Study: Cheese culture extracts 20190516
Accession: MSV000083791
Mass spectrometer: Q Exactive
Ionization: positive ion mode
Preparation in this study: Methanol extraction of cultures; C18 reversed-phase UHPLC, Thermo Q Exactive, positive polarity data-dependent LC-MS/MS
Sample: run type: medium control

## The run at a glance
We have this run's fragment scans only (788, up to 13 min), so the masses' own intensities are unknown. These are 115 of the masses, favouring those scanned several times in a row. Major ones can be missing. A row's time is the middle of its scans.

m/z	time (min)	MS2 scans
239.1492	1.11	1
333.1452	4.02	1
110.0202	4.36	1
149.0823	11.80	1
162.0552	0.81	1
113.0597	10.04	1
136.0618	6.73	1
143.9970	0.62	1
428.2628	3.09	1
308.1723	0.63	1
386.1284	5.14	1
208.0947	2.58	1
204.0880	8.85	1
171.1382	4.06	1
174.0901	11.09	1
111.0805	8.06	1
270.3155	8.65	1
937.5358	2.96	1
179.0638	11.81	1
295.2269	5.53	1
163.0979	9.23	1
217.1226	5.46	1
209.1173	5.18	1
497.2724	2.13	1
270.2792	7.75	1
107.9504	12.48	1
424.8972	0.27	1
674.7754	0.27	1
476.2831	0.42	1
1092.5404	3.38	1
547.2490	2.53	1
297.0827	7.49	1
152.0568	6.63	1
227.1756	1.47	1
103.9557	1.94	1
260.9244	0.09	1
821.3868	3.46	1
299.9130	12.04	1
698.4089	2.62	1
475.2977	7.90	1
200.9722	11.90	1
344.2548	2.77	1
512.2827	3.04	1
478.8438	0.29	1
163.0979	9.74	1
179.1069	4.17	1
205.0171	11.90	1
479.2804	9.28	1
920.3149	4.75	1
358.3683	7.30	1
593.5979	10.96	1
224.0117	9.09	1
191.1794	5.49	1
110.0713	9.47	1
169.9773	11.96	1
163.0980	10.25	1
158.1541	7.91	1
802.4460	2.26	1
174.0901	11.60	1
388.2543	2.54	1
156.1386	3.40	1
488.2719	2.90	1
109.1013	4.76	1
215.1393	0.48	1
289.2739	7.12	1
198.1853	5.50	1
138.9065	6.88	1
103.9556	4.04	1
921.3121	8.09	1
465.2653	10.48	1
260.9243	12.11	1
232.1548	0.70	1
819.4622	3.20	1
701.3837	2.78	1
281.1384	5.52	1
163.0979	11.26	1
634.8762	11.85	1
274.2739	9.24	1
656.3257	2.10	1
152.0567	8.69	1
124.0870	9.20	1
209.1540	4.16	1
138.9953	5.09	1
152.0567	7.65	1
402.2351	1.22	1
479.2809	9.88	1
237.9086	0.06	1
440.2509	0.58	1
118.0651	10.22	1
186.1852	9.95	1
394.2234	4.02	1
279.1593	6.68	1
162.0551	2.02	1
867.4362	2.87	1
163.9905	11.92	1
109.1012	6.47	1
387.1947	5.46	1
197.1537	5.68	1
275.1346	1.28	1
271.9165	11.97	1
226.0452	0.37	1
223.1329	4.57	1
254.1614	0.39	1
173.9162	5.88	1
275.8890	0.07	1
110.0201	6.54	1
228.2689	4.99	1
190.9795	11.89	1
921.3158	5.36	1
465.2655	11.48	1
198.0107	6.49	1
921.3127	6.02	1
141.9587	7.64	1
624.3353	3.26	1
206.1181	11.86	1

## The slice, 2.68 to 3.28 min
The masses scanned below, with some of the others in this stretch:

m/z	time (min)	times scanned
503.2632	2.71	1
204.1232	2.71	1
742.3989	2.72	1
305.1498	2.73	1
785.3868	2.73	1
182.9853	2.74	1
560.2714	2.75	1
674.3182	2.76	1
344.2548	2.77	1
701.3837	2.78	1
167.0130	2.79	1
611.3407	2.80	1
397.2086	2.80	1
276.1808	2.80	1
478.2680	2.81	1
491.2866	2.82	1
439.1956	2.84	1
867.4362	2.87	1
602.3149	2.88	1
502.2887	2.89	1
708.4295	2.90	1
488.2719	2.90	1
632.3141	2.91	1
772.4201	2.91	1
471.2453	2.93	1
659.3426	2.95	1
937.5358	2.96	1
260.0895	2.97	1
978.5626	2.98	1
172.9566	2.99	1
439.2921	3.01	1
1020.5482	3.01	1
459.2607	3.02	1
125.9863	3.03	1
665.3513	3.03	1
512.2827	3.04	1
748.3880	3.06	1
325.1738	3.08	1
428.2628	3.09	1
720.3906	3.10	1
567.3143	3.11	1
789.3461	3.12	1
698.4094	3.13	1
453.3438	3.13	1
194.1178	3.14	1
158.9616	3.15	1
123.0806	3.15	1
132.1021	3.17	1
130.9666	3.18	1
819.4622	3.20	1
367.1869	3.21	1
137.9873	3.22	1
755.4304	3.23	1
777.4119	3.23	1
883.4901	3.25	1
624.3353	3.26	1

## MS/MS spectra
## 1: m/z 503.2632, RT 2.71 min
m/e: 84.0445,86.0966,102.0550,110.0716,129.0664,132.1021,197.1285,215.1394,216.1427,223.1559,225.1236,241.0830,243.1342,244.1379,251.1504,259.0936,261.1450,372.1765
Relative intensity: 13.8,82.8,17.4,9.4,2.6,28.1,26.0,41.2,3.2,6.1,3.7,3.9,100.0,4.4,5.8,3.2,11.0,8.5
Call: Fragments with one fitting formula: 132.1021 C6H14NO2+, 110.0716 C5H8N3+, 102.0550 C4H8NO2+, 86.0966 C5H12N+, 84.0445 C4H6NO+. Possible markers: 86.0966 (leucine or isoleucine immonium). Formula candidates: C22H40N4O7P+, score 0.18.

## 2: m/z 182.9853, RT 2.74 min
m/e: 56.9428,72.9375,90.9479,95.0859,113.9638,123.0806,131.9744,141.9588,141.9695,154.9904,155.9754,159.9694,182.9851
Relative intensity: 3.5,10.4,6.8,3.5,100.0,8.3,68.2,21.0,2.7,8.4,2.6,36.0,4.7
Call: Reads as inorganic or metal-containing ion.

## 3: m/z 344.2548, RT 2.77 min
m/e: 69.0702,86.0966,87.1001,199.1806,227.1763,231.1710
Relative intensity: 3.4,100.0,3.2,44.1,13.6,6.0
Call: Ion C17H34N3O4+, likely [M+H]+ of C17H33N3O4; structure open.
Assigned peaks: 231.1710 = C11H23N2O3+ (loss of C6H11NO) | 227.1763 = C12H23N2O2+ (loss of C5H11NO2) | 199.1806 = C11H23N2O+ (loss of C6H11NO3) | 86.0966 = C5H12N+
Structure candidates for C17H33N3O4 [M+H]+, most likely first: Ile-Ile-Val, CCC(C)C(N)C(=O)NC(C(=O)NC(C(=O)O)C(C)C)C(C)CC 0.18 | Leu-Ile-Val, CCC(C)C(NC(=O)C(N)CC(C)C)C(=O)NC(C(=O)O)C(C)C 0.07 | Ile-Leu-Val, CCC(C)C(N)C(=O)NC(CC(C)C)C(=O)NC(C(=O)O)C(C)C 0.07 | Leu-Leu-Val, CC(C)CC(N)C(=O)NC(CC(C)C)C(=O)NC(C(=O)O)C(C)C 0.05 | none of these 0.63

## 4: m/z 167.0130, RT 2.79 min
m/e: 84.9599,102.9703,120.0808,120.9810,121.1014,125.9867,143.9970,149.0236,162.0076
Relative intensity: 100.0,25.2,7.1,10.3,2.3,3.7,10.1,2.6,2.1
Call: Reads as inorganic or metal-containing ion.

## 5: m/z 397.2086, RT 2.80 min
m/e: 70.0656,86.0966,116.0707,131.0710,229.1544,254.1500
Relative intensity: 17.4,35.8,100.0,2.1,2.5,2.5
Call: Ion C18H29N4O6+, likely [M+H]+ of C18H28N4O6; structure open.
Assigned peaks: 116.0707 = C5H10NO2+ | 86.0966 = C5H12N+ | 70.0656 = C4H8N+
Structure candidates for C18H28N4O6 [M+H]+, most likely first: CC(C)CC(NC(=O)CNC(=O)C1CCC(=O)N1)C(=O)N1CCCC1C(=O)O (in silico) 0.14 | CCC(C)C(NC(=O)CNC(=O)C1CCC(=O)N1)C(=O)N1CCCC1C(=O)O (in silico) 0.06 | none of these 0.80

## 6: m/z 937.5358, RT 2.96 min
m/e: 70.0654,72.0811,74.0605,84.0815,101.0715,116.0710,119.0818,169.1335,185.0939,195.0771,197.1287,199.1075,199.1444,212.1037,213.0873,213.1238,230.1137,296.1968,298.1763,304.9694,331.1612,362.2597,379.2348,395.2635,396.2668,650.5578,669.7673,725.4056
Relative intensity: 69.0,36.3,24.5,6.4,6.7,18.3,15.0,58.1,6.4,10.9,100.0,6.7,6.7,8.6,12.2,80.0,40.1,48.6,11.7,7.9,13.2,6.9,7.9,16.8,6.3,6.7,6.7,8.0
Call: Best ion formula, uncertain: C43H73N10O13+.
Assigned peaks: 725.4056 = C29H57N8O13+ | 362.2597 = C24H32N3+ | 298.1763 = C14H24N3O4+ | 296.1968 = C15H26N3O3+ | 230.1137 = C9H16N3O4+ | 213.1238 = C10H17N2O3+ | 213.0873 = C9H13N2O4+ | 212.1037 = C9H14N3O3+ | 199.1444 = C10H19N2O2+ | 199.1075 = C9H15N2O3+ | 197.1287 = C10H17N2O2+ | 195.0771 = C9H11N2O3+ | 169.1335 = C9H17N2O+ | 119.0818 = C4H11N2O2+ | 116.0710 = C5H10NO2+ | 101.0715 = C4H9N2O+ | 84.0815 = C5H10N+ | 74.0605 = C3H8NO+ | 72.0811 = C4H10N+ | 70.0654 = C4H8N+

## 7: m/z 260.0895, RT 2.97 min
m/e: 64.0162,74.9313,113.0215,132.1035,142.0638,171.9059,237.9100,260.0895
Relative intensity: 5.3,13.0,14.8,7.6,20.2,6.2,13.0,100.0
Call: Best ion formula, uncertain: C12H15NNaO4+.
Assigned peaks: 260.0895 = C12H15NNaO4+ (precursor) | 142.0638 = C8H9NNa+ (loss of C4H6O4) | 113.0215 = C3H6NaO3+ (loss of C9H9NO) | 64.0162 = C2H3NNa+ (loss of C10H12O4)
Structure candidates for C12H15NO4 [M+Na]+, most likely first: 2-(ethoxycarbonylamino)-3-phenylpropanoic acid, CCOC(=O)NC(Cc1ccccc1)C(=O)O 0.12 | N-lactoyl-phenylalanine, CC(O)C(=O)NC(Cc1ccccc1)C(=O)O 0.04 | none of these 0.84

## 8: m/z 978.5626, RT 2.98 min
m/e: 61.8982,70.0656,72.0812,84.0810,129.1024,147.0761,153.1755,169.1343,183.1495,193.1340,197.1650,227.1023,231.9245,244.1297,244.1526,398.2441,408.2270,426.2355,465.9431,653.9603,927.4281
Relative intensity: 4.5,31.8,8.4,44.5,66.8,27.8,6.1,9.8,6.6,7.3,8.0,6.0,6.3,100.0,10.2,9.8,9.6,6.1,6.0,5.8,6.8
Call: Fragments with one fitting formula: 169.1343 C9H17N2O+, 147.0761 C5H11N2O3+, 129.1024 C6H13N2O+, 84.0810 C5H10N+, 72.0812 C4H10N+, 70.0656 C4H8N+. Possible markers: 84.0810 (lysine or pipecolate immonium), 70.0656 (proline immonium).

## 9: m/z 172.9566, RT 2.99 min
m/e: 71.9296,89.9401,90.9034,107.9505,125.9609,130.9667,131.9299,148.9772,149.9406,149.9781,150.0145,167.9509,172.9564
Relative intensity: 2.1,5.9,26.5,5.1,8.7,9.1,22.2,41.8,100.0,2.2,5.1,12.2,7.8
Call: Reads as inorganic or metal-containing ion.

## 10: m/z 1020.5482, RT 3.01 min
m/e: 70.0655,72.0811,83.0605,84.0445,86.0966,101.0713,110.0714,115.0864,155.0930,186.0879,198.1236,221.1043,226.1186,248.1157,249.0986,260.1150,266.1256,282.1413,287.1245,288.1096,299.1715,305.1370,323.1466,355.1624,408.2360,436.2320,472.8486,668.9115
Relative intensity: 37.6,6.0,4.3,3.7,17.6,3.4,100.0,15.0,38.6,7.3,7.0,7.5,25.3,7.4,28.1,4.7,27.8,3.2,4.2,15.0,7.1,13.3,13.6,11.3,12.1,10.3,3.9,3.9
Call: Ion C45H74N13O14+, likely [M+H]+ of C45H73N13O14; structure open.
Assigned peaks: 305.1370 = C13H17N6O3+ | 288.1096 = C13H14N5O3+ | 266.1256 = C11H16N5O3+ | 260.1150 = C12H14N5O2+ | 249.0986 = C11H13N4O3+ | 226.1186 = C10H16N3O3+ | 221.1043 = C10H13N4O2+ | 198.1236 = C9H16N3O2+ | 186.0879 = C7H12N3O3+ | 155.0930 = C6H11N4O+ | 115.0864 = C5H11N2O+ | 110.0714 = C5H8N3+ | 86.0966 = C5H12N+ | 83.0605 = C4H7N2+ | 72.0811 = C4H10N+ | 70.0655 = C4H8N+

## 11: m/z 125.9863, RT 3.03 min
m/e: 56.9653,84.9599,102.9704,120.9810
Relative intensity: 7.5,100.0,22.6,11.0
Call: Probably not a sample metabolite as such: calcium adduct ion, CaC3H4NO2+.

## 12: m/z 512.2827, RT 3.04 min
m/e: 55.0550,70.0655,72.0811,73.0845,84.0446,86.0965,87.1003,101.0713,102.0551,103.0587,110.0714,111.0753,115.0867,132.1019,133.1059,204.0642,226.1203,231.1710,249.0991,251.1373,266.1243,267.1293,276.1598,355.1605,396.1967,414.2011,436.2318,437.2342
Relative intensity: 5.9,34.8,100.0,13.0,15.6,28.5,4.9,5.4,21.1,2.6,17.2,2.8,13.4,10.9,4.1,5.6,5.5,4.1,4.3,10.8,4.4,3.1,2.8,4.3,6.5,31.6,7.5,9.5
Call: Fragments with one fitting formula: 132.1019 C6H14NO2+, 115.0867 C5H11N2O+, 110.0714 C5H8N3+, 102.0551 C4H8NO2+, 101.0713 C4H9N2O+, 86.0965 C5H12N+, 84.0446 C4H6NO+, 72.0811 C4H10N+, 70.0655 C4H8N+. Possible markers: 110.0714 (histidine immonium), 86.0965 (leucine or isoleucine immonium), 84.0446 (glutamate or glutamine fragment).

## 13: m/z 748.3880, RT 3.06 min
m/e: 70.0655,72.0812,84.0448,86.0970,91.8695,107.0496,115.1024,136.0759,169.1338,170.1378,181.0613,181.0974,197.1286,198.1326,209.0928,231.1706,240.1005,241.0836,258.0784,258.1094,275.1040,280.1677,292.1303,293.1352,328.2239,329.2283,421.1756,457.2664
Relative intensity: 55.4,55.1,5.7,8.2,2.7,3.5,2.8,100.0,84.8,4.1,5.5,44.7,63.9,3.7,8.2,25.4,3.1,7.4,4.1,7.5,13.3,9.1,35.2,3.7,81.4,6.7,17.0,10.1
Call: [M+H]+ of C35H53N7O11; a weak lead is CC(C)CC(NC(=O)C(NC(=O)C1CCCN1C(=O)C(CCC(=O)O)NC(=O)C(CCC(N)=O)NC(=O)C(N)Cc1ccc(O)cc1)C(C)C)C(=O)O or something close to it. Class: Carboxylic acids and derivatives.
Assigned peaks: 421.1756 = C24H25N2O5+ | 258.0784 = C15H8N5+ | 241.0836 = C11H9N6O+ | 231.1706 = C11H23N2O3+ | 209.0928 = C10H13N2O3+ | 197.1286 = C10H17N2O2+ | 181.0974 = C9H13N2O2+ | 181.0613 = C8H9N2O3+ | 169.1338 = C9H17N2O+ | 136.0759 = C8H10NO+ | 86.0970 = C5H12N+ | 84.0448 = C4H6NO+ | 72.0812 = C4H10N+ | 70.0655 = C4H8N+

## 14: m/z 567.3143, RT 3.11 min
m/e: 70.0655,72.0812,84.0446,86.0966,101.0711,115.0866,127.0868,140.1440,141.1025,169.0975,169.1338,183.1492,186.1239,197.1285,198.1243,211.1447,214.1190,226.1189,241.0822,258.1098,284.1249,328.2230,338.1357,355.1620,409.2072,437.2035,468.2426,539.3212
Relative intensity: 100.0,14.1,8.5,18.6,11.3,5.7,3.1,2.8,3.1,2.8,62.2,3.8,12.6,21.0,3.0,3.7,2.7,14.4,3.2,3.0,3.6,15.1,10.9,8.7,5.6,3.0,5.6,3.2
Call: Best ion formula, uncertain: C26H43N6O8+.
Assigned peaks: 409.2072 = C19H29N4O6+ (loss of C7H14N2O2) | 355.1620 = C15H23N4O6+ | 338.1357 = C15H20N3O6+ | 328.2230 = C16H30N3O4+ | 226.1189 = C10H16N3O3+ | 197.1285 = C10H17N2O2+ | 186.1239 = C8H16N3O2+ | 169.1338 = C9H17N2O+ | 115.0866 = C5H11N2O+ | 101.0711 = C4H9N2O+ | 86.0966 = C5H12N+ | 84.0446 = C4H6NO+ | 72.0812 = C4H10N+ | 70.0655 = C4H8N+

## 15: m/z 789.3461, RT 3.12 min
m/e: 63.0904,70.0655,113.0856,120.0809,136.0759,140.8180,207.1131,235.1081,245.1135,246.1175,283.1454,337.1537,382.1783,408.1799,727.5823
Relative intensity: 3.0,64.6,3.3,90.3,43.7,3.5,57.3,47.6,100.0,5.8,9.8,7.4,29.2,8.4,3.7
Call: [M+H]+ of C40H48N6O11; probably CC(N)C(=O)NC(Cc1ccc(O)cc1)C(=O)NC(Cc1ccccc1)C(=O)NC(Cc1ccc(O)cc1)C(=O)N1CCCC1C(=O)NC(CCC(=O)O)C(=O)O or a near isomer.
Assigned peaks: 283.1454 = C17H19N2O2+ | 245.1135 = C10H17N2O5+ | 235.1081 = C12H15N2O3+ | 207.1131 = C11H15N2O2+ | 136.0759 = C8H10NO+ | 120.0809 = C8H10N+ | 70.0655 = C4H8N+

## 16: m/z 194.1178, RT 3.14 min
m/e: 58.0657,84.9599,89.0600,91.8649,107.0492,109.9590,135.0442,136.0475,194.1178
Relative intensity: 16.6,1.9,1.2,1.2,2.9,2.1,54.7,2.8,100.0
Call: Ion C11H16NO2+, likely [M]+ of C11H16NO2; structure open.
Assigned peaks: 194.1178 = C11H16NO2+ (precursor) | 135.0442 = C8H7O2+ (loss of C3H9N) | 107.0492 = C7H7O+ (loss of C4H9NO) | 58.0657 = C3H8N+ (loss of C8H8O2)
Structure candidates for C11H16NO2 [M]+, most likely first: (4-carboxyphenyl)methyl-trimethylazanium, C[N+](C)(C)Cc1ccc(C(=O)O)cc1 0.55 | (3-carboxyphenyl)methyl-trimethylazanium, C[N+](C)(C)Cc1cccc(C(=O)O)c1 0.06 | none of these 0.39

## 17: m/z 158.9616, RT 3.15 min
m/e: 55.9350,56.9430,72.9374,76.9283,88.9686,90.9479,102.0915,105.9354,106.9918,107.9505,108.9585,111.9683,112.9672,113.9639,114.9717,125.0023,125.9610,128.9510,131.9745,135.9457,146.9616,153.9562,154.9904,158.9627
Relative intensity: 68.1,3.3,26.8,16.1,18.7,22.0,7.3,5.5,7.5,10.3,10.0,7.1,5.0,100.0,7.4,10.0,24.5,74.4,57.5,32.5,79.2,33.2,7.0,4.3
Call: Reads as salt cluster ion.

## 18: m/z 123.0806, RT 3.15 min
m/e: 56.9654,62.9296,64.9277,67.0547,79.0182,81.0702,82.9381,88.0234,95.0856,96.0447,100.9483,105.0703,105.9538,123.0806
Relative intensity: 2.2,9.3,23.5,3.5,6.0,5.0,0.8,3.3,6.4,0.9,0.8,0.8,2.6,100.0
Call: Ion C8H11O+, likely [M+H]+ of C8H10O; structure open.

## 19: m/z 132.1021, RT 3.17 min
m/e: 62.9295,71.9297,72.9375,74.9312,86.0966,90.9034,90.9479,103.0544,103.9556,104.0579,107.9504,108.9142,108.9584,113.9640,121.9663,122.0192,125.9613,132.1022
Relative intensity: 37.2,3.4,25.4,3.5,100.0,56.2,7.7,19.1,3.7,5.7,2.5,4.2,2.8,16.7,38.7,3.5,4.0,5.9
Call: Ion C6H14NO2+, likely [M+H]+ of C6H13NO2; structure open. Much of the strong signal is not assigned to this ion.

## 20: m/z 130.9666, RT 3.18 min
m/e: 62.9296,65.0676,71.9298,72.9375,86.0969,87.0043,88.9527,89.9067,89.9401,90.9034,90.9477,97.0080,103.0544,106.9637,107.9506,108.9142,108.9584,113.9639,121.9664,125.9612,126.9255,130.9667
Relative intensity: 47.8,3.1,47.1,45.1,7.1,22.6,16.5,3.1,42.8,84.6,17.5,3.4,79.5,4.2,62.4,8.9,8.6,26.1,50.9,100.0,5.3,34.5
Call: Reads as inorganic or metal-containing ion.

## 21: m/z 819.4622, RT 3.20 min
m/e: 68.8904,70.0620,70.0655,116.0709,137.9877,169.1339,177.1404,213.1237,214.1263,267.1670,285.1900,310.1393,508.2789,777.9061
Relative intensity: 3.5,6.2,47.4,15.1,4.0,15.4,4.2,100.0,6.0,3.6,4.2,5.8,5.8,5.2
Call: Fragments with one fitting formula: 169.1339 C9H17N2O+, 116.0709 C5H10NO2+, 70.0655 C4H8N+. Possible markers: 70.0655 (proline immonium).

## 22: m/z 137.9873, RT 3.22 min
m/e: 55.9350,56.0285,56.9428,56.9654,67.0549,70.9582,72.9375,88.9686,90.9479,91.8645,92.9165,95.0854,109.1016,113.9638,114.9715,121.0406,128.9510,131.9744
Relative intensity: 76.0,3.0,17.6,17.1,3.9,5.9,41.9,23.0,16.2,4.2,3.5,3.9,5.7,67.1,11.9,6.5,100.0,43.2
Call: Reads as inorganic or metal-containing ion.

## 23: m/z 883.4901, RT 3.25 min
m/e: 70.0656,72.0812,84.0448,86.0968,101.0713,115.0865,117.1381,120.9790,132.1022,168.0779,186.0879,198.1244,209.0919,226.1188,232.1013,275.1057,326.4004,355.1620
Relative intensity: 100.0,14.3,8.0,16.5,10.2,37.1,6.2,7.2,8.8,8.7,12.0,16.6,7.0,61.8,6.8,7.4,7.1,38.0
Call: Best ion formula, uncertain: C39H67N10O13+.
Assigned peaks: 226.1188 = C10H16N3O3+ | 209.0919 = C10H13N2O3+ | 198.1244 = C9H16N3O2+ | 186.0879 = C7H12N3O3+ | 168.0779 = C7H10N3O2+ | 132.1022 = C6H14NO2+ | 117.1381 = C6H17N2+ | 115.0865 = C5H11N2O+ | 101.0713 = C4H9N2O+ | 86.0968 = C5H12N+ | 84.0448 = C4H6NO+ | 72.0812 = C4H10N+ | 70.0656 = C4H8N+

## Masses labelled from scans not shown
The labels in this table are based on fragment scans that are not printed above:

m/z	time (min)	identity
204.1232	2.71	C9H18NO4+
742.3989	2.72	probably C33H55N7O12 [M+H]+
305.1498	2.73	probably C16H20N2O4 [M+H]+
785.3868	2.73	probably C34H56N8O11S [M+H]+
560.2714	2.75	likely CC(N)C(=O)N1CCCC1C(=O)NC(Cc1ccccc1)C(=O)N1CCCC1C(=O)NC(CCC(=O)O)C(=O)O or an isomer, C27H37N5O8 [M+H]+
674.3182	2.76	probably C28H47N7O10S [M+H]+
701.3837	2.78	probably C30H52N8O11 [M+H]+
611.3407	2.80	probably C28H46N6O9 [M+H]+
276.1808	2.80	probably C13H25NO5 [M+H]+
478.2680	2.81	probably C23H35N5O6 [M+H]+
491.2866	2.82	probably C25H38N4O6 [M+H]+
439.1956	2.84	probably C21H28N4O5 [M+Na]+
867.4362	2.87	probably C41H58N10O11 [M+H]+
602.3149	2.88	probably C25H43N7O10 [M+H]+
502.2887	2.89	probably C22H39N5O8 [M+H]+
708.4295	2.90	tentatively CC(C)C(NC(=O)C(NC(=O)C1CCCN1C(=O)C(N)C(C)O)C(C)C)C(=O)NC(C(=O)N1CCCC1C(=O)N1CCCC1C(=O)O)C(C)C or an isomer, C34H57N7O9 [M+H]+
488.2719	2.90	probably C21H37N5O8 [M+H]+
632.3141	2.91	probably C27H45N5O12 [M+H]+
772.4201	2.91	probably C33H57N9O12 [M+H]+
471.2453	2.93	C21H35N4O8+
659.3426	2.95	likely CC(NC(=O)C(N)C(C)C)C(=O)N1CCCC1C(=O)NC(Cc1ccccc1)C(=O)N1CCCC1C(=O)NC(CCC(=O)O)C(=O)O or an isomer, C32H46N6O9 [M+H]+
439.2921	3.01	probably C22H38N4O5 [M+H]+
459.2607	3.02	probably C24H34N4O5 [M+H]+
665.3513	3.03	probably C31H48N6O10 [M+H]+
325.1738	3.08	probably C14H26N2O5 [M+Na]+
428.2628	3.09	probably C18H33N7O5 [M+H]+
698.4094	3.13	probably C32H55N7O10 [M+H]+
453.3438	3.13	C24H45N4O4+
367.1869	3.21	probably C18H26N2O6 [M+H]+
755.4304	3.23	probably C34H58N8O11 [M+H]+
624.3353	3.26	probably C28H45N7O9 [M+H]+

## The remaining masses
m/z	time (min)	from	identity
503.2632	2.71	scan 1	unassigned
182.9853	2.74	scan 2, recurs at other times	probably an inorganic or metal-containing ion (perhaps background, or a peak's tail)
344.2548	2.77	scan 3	probably C17H33N3O4 [M+H]+
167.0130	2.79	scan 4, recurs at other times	probably an inorganic or metal-containing ion (perhaps background, or a peak's tail)
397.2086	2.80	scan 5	probably C18H28N4O6 [M+H]+
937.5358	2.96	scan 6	tentatively C43H73N10O13+
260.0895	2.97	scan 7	tentatively C12H15NNaO4+
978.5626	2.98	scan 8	unassigned
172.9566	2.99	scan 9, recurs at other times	probably an inorganic or metal-containing ion (perhaps background, or a peak's tail)
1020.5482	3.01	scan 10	probably C45H73N13O14 [M+H]+
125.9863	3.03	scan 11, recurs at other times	probably a calcium adduct ion (perhaps background, or a peak's tail)
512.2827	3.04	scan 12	unassigned
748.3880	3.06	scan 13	tentatively CC(C)CC(NC(=O)C(NC(=O)C1CCCN1C(=O)C(CCC(=O)O)NC(=O)C(CCC(N)=O)NC(=O)C(N)Cc1ccc(O)cc1)C(C)C)C(=O)O or an isomer, C35H53N7O11 [M+H]+
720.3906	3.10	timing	probably [M+Na]+ of the molecule that gives 698.4094 (C32H55N7O10)
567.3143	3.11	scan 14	tentatively C26H43N6O8+
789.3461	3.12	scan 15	likely CC(N)C(=O)NC(Cc1ccc(O)cc1)C(=O)NC(Cc1ccccc1)C(=O)NC(Cc1ccc(O)cc1)C(=O)N1CCCC1C(=O)NC(CCC(=O)O)C(=O)O or an isomer, C40H48N6O11 [M+H]+
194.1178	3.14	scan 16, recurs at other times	probably C11H16NO2 [M]+ (perhaps background, or a peak's tail)
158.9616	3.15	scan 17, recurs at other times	probably a salt cluster ion (perhaps background, or a peak's tail)
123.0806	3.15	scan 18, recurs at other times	probably C8H10O [M+H]+ (perhaps background, or a peak's tail)
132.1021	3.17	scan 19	probably C6H13NO2 [M+H]+ (the spectrum may be mixed)
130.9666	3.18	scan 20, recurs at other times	probably an inorganic or metal-containing ion (perhaps background, or a peak's tail)
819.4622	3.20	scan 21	unassigned
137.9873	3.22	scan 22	probably an inorganic or metal-containing ion
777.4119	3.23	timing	probably [M+Na]+ of the molecule that gives 755.4304 (C34H58N8O11)
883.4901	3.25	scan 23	tentatively C39H67N10O13+

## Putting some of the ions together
- At 3.13 min, 2 masses probably come from one molecule, C32H55N7O10: 698.4094 [M+H]+ and 720.3906 [M+Na]+.
- At 3.23 min, 2 masses probably come from one molecule, C34H58N8O11: 755.4304 [M+H]+ and 777.4119 [M+Na]+.